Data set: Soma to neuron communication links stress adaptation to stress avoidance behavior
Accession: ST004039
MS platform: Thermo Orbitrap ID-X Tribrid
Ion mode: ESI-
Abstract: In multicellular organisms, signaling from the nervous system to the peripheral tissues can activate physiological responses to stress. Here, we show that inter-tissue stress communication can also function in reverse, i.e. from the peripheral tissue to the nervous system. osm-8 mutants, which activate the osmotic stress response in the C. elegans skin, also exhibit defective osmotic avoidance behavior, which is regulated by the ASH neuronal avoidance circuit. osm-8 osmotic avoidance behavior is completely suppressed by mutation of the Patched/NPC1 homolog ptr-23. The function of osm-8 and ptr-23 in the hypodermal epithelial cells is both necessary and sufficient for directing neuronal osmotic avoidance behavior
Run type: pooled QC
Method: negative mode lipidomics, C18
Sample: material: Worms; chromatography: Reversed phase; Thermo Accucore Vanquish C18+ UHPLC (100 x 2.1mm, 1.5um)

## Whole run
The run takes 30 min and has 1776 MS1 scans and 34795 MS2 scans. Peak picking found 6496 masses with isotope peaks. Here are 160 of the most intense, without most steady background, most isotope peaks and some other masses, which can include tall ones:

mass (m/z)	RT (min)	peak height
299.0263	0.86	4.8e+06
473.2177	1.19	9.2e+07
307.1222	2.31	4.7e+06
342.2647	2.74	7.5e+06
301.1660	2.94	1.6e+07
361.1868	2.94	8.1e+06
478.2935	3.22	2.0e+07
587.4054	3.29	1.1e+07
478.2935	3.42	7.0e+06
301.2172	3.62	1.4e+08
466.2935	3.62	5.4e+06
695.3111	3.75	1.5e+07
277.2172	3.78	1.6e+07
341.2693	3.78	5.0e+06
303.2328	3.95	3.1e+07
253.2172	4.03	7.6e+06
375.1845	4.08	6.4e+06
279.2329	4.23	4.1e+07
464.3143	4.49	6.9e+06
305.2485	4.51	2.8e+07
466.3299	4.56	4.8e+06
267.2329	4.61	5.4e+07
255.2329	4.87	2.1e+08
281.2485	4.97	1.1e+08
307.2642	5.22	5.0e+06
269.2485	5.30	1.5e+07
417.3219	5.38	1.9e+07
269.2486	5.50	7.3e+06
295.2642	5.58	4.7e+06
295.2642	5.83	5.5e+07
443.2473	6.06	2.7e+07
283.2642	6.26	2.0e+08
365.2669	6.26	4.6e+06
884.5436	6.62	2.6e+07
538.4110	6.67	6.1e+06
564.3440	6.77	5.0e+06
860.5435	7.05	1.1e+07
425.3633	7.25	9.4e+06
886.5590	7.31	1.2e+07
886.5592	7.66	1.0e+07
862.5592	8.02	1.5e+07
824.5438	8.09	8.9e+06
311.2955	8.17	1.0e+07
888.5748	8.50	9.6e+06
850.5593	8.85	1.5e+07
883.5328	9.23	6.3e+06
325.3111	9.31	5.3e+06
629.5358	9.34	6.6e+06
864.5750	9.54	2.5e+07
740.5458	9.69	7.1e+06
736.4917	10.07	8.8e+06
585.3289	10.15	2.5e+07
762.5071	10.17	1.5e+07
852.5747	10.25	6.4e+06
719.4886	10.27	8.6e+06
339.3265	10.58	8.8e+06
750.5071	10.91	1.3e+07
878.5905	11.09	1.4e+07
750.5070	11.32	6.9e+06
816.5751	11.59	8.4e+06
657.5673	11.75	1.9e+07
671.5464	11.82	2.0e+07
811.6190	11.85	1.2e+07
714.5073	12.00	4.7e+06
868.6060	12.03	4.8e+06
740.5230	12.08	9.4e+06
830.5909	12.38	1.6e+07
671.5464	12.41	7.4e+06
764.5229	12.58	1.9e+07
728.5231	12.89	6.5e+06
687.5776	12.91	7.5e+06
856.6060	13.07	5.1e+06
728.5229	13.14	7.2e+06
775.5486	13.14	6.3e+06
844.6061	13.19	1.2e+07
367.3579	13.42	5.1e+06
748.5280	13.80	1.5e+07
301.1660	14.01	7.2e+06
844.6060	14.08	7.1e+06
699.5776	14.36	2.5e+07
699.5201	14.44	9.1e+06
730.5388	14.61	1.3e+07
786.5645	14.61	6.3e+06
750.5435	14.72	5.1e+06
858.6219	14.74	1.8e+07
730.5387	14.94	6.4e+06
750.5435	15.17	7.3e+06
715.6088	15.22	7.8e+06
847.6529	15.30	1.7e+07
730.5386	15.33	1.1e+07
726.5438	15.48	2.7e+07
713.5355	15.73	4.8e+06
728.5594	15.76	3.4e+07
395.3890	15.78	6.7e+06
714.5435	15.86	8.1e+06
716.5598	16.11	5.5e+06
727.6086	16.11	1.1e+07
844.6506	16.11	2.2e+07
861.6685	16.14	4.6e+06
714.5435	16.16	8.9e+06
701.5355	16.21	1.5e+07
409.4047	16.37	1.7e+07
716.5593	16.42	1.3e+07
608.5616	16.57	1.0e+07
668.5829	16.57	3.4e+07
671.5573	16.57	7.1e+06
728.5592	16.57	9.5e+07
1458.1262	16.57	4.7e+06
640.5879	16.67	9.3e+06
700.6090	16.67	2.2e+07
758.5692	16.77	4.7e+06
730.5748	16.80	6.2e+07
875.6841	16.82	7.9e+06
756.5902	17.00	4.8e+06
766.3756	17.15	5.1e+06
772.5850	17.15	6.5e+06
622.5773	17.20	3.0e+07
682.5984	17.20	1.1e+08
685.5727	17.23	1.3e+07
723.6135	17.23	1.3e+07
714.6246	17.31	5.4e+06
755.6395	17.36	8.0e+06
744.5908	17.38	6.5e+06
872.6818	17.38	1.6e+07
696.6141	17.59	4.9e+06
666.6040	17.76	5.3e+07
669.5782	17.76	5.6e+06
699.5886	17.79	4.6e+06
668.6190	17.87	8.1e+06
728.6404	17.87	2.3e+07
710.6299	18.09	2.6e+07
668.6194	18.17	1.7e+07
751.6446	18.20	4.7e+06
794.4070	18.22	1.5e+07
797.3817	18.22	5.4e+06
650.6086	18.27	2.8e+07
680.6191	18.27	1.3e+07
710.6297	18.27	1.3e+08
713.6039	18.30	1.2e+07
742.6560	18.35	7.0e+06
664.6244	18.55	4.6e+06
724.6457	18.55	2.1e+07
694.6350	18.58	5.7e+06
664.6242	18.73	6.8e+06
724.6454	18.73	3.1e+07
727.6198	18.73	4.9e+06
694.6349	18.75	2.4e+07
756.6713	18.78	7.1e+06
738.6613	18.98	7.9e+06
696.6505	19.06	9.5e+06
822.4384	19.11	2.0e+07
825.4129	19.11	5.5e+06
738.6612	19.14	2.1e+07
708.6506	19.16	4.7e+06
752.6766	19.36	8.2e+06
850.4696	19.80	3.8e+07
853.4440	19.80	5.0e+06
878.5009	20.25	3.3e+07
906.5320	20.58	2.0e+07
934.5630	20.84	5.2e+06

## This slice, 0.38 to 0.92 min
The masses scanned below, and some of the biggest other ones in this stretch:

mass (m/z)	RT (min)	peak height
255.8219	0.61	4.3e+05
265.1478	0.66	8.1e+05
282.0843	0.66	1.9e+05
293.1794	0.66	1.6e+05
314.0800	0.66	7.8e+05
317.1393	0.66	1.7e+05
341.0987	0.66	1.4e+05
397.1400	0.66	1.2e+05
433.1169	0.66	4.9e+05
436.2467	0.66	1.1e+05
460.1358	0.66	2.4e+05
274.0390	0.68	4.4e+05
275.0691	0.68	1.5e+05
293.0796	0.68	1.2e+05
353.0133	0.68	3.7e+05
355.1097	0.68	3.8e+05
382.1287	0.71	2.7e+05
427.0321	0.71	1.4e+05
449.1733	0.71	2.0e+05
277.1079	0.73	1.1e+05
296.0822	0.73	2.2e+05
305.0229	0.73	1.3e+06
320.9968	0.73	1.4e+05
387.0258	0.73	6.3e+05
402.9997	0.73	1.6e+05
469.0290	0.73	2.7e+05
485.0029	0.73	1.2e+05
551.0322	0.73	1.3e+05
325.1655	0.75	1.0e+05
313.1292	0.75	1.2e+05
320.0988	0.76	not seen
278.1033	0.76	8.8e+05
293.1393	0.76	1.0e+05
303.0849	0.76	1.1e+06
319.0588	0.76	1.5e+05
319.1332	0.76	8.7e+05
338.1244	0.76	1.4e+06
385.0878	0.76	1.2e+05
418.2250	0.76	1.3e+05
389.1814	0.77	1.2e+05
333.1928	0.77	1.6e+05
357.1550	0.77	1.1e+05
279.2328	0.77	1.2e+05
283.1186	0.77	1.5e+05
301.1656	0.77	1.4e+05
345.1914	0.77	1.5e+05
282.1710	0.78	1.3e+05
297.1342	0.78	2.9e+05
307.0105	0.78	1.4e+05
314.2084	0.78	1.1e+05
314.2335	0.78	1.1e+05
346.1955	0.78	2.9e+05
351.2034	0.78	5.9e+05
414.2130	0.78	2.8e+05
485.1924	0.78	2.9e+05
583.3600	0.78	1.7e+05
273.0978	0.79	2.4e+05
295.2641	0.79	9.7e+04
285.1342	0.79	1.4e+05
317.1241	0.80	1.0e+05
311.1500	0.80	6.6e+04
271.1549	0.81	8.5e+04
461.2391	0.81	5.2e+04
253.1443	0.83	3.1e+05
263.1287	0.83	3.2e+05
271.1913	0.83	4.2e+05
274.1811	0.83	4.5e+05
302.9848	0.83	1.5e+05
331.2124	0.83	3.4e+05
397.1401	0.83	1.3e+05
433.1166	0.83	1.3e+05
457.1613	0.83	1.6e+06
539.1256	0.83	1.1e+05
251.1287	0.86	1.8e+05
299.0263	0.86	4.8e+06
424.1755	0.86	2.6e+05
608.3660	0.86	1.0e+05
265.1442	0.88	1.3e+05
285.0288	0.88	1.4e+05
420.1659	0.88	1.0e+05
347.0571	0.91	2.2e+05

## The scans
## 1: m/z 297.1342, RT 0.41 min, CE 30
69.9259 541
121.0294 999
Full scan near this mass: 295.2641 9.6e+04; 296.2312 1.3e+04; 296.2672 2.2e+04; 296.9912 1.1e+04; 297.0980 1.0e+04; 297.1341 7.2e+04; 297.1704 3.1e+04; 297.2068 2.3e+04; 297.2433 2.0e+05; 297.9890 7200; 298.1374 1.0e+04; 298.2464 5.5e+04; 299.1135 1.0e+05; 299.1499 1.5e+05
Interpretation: Tentative composition C15H21O6-. This scan alone may not settle the call. Confidence 0.88. The spectrum may be mixed.
Peak assignments:
  121.0294 C7H5O2-

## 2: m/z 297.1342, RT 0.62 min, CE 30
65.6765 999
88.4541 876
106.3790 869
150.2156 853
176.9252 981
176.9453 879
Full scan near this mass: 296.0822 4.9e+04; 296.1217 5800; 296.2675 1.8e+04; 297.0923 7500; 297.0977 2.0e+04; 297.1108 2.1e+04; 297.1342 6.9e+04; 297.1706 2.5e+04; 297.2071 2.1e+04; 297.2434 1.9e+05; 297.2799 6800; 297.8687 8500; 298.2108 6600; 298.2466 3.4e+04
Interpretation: Tentative composition C15H21O6-. This scan alone may not settle the call. The spectrum may be mixed.

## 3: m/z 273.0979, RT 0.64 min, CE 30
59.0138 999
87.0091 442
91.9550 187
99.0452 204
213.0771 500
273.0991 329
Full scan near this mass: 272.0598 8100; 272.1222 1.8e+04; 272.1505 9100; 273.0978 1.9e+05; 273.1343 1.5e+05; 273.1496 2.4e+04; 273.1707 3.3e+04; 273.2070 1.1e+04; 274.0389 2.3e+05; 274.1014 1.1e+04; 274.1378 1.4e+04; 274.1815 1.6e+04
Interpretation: Ion formula C12H17O7-; adduct and structure open. Confidence 0.96.
Peak assignments:
  273.0991 C12H17O7- (precursor)
  213.0771 C10H13O5-
  99.0452 C5H7O2-
  87.0091 C3H3O3-
  59.0138 C2H3O2-

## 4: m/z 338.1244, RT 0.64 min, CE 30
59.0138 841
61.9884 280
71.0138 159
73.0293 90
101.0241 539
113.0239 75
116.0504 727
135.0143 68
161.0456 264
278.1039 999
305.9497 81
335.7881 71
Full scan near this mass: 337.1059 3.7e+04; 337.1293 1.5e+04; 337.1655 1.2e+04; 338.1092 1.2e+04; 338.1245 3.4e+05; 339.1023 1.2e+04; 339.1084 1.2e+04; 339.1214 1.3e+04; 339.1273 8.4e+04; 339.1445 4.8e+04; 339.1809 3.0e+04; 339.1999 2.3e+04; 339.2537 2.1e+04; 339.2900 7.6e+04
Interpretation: Ion formula C16H20NO7-; adduct and structure open. Confidence 0.96.
Peak assignments:
  278.1039 C14H16NO5-
  161.0456 C6H9O5-
  116.0504 C8H6N-
  113.0239 C5H5O3-
  101.0241 C4H5O3-
  73.0293 C3H5O2-
  71.0138 C3H3O2-
  59.0138 C2H3O2-

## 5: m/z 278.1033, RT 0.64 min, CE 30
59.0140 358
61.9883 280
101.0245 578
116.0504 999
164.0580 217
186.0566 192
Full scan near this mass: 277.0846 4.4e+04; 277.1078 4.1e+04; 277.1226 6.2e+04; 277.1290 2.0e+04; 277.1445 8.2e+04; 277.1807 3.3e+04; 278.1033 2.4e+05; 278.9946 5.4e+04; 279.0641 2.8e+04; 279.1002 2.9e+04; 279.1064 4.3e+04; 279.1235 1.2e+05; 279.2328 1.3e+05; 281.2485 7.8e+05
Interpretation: Appears at about the same time as scan 4, which has this ion among its fragments, so it may be a piece broken off in the ion source. From this scan alone: Tentative composition C14H16NO5-. Confidence 0.81.
Peak assignments:
  186.0566 C11H8NO2-
  116.0504 C8H6N-
  101.0245 C4H5O3-
  59.0140 C2H3O2-

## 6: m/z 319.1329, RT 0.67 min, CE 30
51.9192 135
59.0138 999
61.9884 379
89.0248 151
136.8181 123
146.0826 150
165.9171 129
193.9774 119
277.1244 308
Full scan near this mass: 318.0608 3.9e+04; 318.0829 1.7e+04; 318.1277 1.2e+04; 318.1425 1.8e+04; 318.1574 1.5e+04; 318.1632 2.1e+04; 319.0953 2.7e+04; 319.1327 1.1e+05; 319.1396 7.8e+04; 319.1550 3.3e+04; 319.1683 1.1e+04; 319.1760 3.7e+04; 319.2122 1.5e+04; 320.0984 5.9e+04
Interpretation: Ion formula C13H23N2O5S-; adduct and structure open. Confidence 0.98. Class: Carboxylic acids and derivatives. This scan alone may not settle the call. The spectrum may be mixed.
Peak assignments:
  146.0826 C6H12NO3-
  89.0248 C3H5O3-
  59.0138 C2H3O2-

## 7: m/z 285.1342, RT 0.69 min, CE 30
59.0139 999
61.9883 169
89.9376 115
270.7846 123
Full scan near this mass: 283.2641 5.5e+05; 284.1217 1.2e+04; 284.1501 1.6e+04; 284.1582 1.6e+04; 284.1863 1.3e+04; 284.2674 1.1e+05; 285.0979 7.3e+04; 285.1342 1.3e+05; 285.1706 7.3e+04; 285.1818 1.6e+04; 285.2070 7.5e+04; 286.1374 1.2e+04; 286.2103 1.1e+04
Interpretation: Ion formula C14H21O6-; adduct and structure open. This scan alone may not settle the call. Confidence 0.95. The spectrum may be mixed.
Peak assignments:
  59.0139 C2H3O2-

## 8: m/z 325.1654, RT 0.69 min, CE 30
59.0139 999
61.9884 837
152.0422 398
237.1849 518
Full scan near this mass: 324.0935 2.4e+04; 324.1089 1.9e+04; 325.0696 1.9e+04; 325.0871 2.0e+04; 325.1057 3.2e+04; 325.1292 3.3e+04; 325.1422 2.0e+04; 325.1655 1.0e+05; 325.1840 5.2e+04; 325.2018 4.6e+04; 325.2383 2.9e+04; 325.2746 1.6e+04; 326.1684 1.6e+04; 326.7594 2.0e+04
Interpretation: Tentative composition C17H25O6-. The spectrum may be mixed.

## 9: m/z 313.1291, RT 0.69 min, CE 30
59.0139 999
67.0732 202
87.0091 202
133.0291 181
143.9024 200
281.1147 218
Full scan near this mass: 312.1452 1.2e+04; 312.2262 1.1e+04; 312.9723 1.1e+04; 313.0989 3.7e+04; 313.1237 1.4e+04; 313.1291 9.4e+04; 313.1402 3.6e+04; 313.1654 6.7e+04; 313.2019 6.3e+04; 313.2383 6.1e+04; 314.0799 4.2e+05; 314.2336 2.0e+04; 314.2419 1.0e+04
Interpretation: Tentative composition C15H21O7-. Confidence 0.65. The spectrum may be mixed.
Peak assignments:
  133.0291 C8H5O2-
  87.0091 C3H3O3-
  59.0139 C2H3O2-

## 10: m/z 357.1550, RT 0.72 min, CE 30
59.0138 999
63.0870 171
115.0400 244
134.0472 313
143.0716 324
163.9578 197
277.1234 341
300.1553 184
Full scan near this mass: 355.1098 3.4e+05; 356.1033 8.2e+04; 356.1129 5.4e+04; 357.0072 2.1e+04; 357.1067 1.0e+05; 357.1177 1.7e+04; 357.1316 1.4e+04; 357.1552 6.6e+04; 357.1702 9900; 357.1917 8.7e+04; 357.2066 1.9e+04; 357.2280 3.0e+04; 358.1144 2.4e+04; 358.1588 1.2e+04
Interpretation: Tentative composition C17H25O8-. Confidence 0.61. The spectrum may be mixed.
Peak assignments:
  143.0716 C7H11O3-
  115.0400 C5H7O3-
  59.0138 C2H3O2-

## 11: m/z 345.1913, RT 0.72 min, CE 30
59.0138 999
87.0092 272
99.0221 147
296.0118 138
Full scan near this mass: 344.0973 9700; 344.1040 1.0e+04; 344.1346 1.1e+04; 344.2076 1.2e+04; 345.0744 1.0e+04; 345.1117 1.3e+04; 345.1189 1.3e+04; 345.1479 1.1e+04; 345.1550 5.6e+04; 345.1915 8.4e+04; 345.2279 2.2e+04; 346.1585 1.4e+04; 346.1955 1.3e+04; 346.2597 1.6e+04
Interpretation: Tentative composition C17H29O7-. Confidence 0.88. The spectrum may be mixed.
Peak assignments:
  87.0092 C3H3O3-
  59.0138 C2H3O2-

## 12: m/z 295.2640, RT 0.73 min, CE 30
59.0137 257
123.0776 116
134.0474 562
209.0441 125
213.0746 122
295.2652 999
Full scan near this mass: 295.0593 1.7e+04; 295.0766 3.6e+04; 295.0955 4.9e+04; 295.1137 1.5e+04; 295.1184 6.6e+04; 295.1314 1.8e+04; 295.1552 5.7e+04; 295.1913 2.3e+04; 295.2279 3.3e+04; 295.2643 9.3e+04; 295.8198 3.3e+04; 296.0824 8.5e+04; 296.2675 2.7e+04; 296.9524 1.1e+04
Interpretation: Tentative composition C19H35O2-. This scan alone may not settle the call. The spectrum may be mixed.

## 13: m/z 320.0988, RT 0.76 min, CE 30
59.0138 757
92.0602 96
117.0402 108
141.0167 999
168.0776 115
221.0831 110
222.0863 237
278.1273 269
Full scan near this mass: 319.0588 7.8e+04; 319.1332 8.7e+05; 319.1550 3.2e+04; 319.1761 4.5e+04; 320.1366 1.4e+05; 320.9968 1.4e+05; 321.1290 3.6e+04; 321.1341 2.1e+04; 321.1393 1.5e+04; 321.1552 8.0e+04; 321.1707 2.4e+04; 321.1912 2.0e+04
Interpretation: No annotation.

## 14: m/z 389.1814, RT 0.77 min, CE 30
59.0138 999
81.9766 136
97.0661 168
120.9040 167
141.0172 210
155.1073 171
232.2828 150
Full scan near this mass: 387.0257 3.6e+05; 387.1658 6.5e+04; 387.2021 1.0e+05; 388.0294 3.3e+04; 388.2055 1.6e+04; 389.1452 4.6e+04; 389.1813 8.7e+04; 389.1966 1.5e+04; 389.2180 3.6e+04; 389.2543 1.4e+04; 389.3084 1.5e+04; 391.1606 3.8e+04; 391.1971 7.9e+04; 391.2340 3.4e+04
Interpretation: Ion formula C18H29O9-; adduct and structure open. This scan alone may not settle the call. Confidence 0.96. The spectrum may be mixed.
Peak assignments:
  155.1073 C9H15O2-
  97.0661 C6H9O-
  59.0138 C2H3O2-

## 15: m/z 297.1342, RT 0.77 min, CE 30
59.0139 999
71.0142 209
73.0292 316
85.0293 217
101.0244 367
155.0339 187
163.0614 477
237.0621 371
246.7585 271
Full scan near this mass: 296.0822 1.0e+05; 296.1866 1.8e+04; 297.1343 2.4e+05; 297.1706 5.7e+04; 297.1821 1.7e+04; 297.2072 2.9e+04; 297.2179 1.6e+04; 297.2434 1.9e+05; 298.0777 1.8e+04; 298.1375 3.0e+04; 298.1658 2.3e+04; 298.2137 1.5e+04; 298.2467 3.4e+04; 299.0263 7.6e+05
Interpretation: Ion formula C15H21O6-; adduct and structure open. This scan alone may not settle the call. Confidence 0.97. The spectrum may be mixed.
Peak assignments:
  163.0614 C6H11O5-
  101.0244 C4H5O3-
  85.0293 C4H5O2-
  73.0292 C3H5O2-
  71.0142 C3H3O2-
  59.0139 C2H3O2-

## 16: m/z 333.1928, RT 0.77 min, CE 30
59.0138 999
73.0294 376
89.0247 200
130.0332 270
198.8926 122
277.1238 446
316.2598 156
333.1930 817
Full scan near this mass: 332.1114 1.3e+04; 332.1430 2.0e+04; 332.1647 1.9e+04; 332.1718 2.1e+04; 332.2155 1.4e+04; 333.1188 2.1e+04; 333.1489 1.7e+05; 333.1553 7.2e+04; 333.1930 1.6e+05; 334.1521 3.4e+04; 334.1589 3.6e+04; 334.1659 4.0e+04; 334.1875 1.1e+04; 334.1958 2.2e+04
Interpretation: Tentative composition C16H29O7-. This scan alone may not settle the call. Confidence 0.84. The spectrum may be mixed.
Peak assignments:
  333.1930 C16H29O7- (precursor)
  89.0247 C3H5O3-
  73.0294 C3H5O2-
  59.0138 C2H3O2-

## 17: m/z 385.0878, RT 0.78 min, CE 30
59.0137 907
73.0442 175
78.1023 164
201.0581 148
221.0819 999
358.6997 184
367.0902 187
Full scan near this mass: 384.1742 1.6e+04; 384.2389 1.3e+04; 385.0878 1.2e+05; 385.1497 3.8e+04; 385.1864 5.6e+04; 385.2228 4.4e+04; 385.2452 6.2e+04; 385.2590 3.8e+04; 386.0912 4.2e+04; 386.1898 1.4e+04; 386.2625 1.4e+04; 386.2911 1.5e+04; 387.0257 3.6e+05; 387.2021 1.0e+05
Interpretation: Formula candidates: C15H17N2O10- 0.39; C24H14FO4- 0.15. The spectrum may be mixed.

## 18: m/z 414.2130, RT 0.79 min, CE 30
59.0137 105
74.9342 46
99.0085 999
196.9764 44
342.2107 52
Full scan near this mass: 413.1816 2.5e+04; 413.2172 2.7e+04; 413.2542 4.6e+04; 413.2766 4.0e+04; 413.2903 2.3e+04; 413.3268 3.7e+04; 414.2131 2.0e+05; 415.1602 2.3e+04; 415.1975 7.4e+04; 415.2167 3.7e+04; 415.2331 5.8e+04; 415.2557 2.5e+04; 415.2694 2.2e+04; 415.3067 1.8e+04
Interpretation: Formula candidates: C20H32NO8- 0.88. If C20H32NO8-: assigned product ions: 99.0085 C4H3O3-, 59.0137 C2H3O2-.

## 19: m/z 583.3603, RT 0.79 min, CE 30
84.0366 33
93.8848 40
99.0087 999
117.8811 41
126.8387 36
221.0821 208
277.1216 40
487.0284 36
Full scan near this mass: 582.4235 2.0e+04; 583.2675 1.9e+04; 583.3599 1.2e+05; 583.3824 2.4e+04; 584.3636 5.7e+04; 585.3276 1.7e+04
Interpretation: Formula candidates: C28H56O10P- 0.67. The first would be C28H57O10P as [M-H]-. If C28H56O10P-: assigned product ions: 277.1216 C12H22O5P-, 221.0821 C12H13O4-, 99.0087 C4H3O3-.

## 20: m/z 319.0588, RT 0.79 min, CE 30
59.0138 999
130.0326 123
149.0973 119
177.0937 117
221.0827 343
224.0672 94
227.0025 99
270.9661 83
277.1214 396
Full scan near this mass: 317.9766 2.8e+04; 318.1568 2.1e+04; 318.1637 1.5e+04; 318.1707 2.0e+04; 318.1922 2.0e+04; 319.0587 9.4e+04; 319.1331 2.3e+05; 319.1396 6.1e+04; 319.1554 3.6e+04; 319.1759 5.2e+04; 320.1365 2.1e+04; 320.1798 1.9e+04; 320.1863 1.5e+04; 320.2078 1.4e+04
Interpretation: Mass differences fit H3PO4 to 221.0827. The spectrum may be mixed.

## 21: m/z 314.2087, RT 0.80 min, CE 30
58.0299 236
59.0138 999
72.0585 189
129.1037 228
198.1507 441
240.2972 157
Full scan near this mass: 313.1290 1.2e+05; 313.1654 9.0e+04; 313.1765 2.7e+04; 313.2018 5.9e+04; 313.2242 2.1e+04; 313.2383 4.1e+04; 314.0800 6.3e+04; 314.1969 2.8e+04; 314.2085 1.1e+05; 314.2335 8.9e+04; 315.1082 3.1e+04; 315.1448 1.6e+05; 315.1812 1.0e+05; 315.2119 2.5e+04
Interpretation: Tentative composition C15H28N3O4-. This scan alone may not settle the call. Confidence 0.74. The spectrum may be mixed.
Peak assignments:
  198.1507 C11H20NO2-
  129.1037 C6H13N2O-
  59.0138 C2H3O2-
  58.0299 C2H4NO-

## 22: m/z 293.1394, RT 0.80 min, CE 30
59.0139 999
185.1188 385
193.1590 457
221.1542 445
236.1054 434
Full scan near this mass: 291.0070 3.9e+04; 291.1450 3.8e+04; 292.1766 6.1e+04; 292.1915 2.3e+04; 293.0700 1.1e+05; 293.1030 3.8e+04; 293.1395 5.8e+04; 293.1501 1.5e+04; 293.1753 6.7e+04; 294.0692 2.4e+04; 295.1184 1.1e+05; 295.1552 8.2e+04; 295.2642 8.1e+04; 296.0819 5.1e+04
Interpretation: Tentative composition C16H21O5-. Confidence 0.85. The spectrum may be mixed.
Peak assignments:
  236.1054 C13H16O4-•
  221.1542 C14H21O2-
  193.1590 C13H21O-
  185.1188 C10H17O3-
  59.0139 C2H3O2-

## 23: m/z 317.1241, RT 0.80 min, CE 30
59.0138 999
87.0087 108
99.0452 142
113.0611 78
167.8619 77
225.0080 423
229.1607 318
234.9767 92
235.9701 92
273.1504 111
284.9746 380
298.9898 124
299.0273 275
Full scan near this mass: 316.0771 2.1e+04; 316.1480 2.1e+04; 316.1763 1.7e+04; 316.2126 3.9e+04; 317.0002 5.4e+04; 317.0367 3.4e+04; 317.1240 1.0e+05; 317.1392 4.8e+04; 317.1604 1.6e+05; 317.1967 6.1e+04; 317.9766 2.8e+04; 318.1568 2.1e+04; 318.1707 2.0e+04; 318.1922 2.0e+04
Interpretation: Ion formula C14H21O8-; adduct and structure open. This scan alone may not settle the call. Some main peaks are unassigned, so the spectrum may be mixed. The spectrum may be mixed.

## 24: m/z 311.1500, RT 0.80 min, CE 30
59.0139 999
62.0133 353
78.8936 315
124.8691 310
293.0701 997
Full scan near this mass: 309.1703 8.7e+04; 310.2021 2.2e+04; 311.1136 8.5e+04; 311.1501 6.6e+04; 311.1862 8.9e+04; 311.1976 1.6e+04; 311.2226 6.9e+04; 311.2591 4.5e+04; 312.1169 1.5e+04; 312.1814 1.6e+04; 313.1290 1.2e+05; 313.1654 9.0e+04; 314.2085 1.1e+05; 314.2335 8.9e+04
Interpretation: Tentative composition C16H23O6-. This ion alone may not settle the call. The spectrum may be mixed.

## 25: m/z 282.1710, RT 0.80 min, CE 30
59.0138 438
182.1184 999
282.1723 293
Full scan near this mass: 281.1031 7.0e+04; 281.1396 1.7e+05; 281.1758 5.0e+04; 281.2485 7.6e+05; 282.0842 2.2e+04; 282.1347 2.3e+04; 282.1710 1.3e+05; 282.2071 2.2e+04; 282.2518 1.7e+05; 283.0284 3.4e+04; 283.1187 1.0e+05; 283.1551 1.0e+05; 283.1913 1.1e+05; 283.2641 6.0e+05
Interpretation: Tentative composition C15H24NO4-. This scan alone may not settle the call. Confidence 0.88. The spectrum may be mixed.
Peak assignments:
  282.1723 C15H24NO4- (precursor)
  182.1184 C10H16NO2-
  59.0138 C2H3O2-

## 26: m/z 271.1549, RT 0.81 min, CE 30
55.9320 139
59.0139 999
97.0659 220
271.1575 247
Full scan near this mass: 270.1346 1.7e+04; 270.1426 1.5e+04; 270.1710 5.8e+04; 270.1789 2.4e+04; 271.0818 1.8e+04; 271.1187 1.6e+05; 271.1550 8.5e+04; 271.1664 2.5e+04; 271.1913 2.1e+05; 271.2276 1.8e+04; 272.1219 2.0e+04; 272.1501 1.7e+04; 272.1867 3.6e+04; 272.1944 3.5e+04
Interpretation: C14H23O5-; most likely C14H24O5 as [M-H]-. No structure assigned. Confidence 0.71. The spectrum may be mixed.
Peak assignments:
  271.1575 C14H23O5- (precursor)
  97.0659 C6H9O-
  59.0139 C2H3O2-

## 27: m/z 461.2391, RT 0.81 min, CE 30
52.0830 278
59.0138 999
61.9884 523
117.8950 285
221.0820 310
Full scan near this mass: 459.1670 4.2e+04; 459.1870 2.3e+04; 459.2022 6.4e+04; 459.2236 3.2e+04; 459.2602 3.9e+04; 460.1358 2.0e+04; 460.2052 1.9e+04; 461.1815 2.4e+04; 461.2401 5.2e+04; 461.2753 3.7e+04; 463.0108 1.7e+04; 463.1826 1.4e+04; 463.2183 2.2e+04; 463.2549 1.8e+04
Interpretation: Tentative composition C22H37O10-. This scan alone may not settle the call. Confidence 0.88. The spectrum may be mixed.
Peak assignments:
  221.0820 C12H13O4-
  59.0138 C2H3O2-

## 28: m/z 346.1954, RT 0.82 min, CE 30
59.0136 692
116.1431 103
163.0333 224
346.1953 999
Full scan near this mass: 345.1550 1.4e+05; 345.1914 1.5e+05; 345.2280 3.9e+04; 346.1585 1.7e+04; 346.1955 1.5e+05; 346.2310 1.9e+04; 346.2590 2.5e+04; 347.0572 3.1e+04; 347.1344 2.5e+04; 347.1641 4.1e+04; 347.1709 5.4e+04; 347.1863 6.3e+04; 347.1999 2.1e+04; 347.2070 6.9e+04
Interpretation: Ion formula C17H29O7-; adduct and structure open. What was isolated is the M+1 isotope of that ion. Confidence 0.93.

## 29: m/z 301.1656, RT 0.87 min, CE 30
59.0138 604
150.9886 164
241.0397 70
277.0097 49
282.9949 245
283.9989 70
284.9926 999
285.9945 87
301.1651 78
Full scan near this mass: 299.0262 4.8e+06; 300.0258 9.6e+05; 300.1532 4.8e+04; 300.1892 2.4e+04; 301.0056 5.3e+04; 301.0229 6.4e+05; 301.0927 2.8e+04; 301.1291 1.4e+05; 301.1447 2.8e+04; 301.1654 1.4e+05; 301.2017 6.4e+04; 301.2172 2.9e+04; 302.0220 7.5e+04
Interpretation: Tentative composition C15H25O6-. The spectrum may be mixed.

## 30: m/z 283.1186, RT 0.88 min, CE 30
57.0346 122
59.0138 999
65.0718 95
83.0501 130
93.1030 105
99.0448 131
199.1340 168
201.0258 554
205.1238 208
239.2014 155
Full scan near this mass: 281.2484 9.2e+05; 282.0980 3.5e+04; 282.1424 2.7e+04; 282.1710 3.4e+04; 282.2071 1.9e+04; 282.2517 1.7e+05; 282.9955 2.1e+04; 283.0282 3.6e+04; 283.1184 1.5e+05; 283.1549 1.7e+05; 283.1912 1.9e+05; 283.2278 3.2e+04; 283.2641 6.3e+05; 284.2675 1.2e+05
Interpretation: Tentative composition C14H19O6-. This scan alone may not settle the call. Confidence 0.81. The spectrum may be mixed.
Peak assignments:
  205.1238 C13H17O2-
  199.1340 C11H19O3-
  99.0448 C5H7O2-
  83.0501 C5H7O-
  59.0138 C2H3O2-
  57.0346 C3H5O-

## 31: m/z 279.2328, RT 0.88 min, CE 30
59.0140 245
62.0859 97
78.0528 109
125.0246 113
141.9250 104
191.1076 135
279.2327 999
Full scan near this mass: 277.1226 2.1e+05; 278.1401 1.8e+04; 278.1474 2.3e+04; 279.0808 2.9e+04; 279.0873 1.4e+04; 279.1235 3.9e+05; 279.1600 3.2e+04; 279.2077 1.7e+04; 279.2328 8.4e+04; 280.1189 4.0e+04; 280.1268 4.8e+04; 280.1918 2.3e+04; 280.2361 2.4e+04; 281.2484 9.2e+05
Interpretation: Ion formula C18H31O2-; adduct and structure open. This scan alone may not settle the call. The spectrum may be mixed.

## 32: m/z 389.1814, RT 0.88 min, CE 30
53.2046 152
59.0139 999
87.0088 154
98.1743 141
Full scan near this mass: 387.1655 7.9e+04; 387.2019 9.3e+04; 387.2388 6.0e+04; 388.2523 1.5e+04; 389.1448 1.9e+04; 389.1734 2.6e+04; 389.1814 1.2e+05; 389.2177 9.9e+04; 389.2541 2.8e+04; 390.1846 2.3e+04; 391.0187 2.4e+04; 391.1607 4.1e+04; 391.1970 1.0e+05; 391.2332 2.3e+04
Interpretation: Tentative composition C18H29O9-. Confidence 0.67. The spectrum may be mixed.
Peak assignments:
  87.0088 C3H3O3-
  59.0139 C2H3O2-

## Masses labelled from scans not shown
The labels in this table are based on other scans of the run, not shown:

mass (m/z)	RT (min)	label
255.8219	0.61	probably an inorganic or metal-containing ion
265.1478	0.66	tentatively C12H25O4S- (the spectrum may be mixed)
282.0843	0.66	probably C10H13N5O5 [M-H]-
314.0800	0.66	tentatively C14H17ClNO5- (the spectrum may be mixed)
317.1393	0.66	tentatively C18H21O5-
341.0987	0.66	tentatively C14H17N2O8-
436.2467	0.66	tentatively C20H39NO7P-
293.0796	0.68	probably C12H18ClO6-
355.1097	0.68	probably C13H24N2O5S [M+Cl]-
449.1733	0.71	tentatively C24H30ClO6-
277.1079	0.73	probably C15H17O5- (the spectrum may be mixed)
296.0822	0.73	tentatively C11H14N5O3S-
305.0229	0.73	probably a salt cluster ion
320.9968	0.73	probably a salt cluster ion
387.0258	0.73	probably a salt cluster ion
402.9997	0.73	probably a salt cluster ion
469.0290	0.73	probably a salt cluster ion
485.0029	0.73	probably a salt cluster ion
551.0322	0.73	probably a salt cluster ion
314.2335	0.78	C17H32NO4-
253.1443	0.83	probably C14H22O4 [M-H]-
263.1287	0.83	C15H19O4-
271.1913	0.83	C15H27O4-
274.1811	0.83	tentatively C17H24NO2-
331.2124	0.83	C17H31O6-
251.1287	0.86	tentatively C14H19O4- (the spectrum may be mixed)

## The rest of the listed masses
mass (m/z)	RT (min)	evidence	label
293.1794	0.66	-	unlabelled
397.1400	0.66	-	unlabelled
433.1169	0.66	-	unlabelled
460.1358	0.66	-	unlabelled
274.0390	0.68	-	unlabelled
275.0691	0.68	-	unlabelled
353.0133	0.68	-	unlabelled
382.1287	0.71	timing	probably [M+NO3]- of the molecule that gives 355.1097 (C13H24N2O5S)
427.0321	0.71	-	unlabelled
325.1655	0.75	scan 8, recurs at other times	tentatively C17H25O6- (the spectrum may be mixed) (perhaps background, or a peak's tail)
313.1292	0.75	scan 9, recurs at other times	tentatively C15H21O7- (the spectrum may be mixed) (perhaps background, or a peak's tail)
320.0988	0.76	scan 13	unlabelled
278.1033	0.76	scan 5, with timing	C14H16NO5-, probably an in-source fragment of the molecule that gives 338.1244 (C16H20NO7-)
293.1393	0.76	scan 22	tentatively C16H21O5- (the spectrum may be mixed)
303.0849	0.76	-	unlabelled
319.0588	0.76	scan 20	unlabelled
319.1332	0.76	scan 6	probably C13H23N2O5S- (the spectrum may be mixed)
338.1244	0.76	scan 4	C16H20NO7-
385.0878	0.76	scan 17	unlabelled
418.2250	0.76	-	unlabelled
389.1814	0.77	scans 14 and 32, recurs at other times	probably C18H29O9- (the spectrum may be mixed) (perhaps background, or a peak's tail)
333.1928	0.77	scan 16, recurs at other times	tentatively C16H29O7- (the spectrum may be mixed) (perhaps background, or a peak's tail)
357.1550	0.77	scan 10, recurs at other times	tentatively C17H25O8- (the spectrum may be mixed) (perhaps background, or a peak's tail)
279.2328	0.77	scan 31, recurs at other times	probably C18H31O2- (the spectrum may be mixed) (perhaps background, or a peak's tail)
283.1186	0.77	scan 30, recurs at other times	tentatively C14H19O6- (the spectrum may be mixed) (perhaps background, or a peak's tail)
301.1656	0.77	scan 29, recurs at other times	tentatively C15H25O6- (the spectrum may be mixed) (perhaps background, or a peak's tail)
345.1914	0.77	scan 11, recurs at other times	tentatively C17H29O7- (the spectrum may be mixed) (perhaps background, or a peak's tail)
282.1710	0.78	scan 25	tentatively C15H24NO4- (the spectrum may be mixed)
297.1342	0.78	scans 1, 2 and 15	tentatively C15H21O6- (the spectrum may be mixed)
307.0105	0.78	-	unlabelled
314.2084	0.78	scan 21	tentatively C15H28N3O4- (the spectrum may be mixed)
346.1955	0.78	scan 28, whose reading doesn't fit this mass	unlabelled
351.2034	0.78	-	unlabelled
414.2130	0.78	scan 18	unlabelled
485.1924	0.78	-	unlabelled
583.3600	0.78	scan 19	unlabelled
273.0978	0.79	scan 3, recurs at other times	C12H17O7- (perhaps background, or a peak's tail)
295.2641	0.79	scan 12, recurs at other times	tentatively C19H35O2- (the spectrum may be mixed) (perhaps background, or a peak's tail)
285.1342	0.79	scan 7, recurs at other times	probably C14H21O6- (the spectrum may be mixed) (perhaps background, or a peak's tail)
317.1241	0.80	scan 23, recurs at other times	probably C14H21O8- (the spectrum may be mixed) (perhaps background, or a peak's tail)
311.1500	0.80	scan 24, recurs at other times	tentatively C16H23O6- (the spectrum may be mixed) (perhaps background, or a peak's tail)
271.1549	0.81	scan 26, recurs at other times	probably C14H24O5 [M-H]- (the spectrum may be mixed) (perhaps background, or a peak's tail)
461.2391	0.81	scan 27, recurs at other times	tentatively C22H37O10- (the spectrum may be mixed) (perhaps background, or a peak's tail)
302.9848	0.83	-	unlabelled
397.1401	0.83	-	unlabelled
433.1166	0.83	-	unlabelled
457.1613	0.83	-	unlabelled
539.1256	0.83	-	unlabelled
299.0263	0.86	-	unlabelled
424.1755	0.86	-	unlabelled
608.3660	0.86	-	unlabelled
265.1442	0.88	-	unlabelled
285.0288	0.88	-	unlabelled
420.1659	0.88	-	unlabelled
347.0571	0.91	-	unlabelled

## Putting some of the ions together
- At 0.68 min, 2 masses probably come from one molecule, C13H24N2O5S: 355.1097 [M+Cl]- and 382.1287 [M+NO3]-.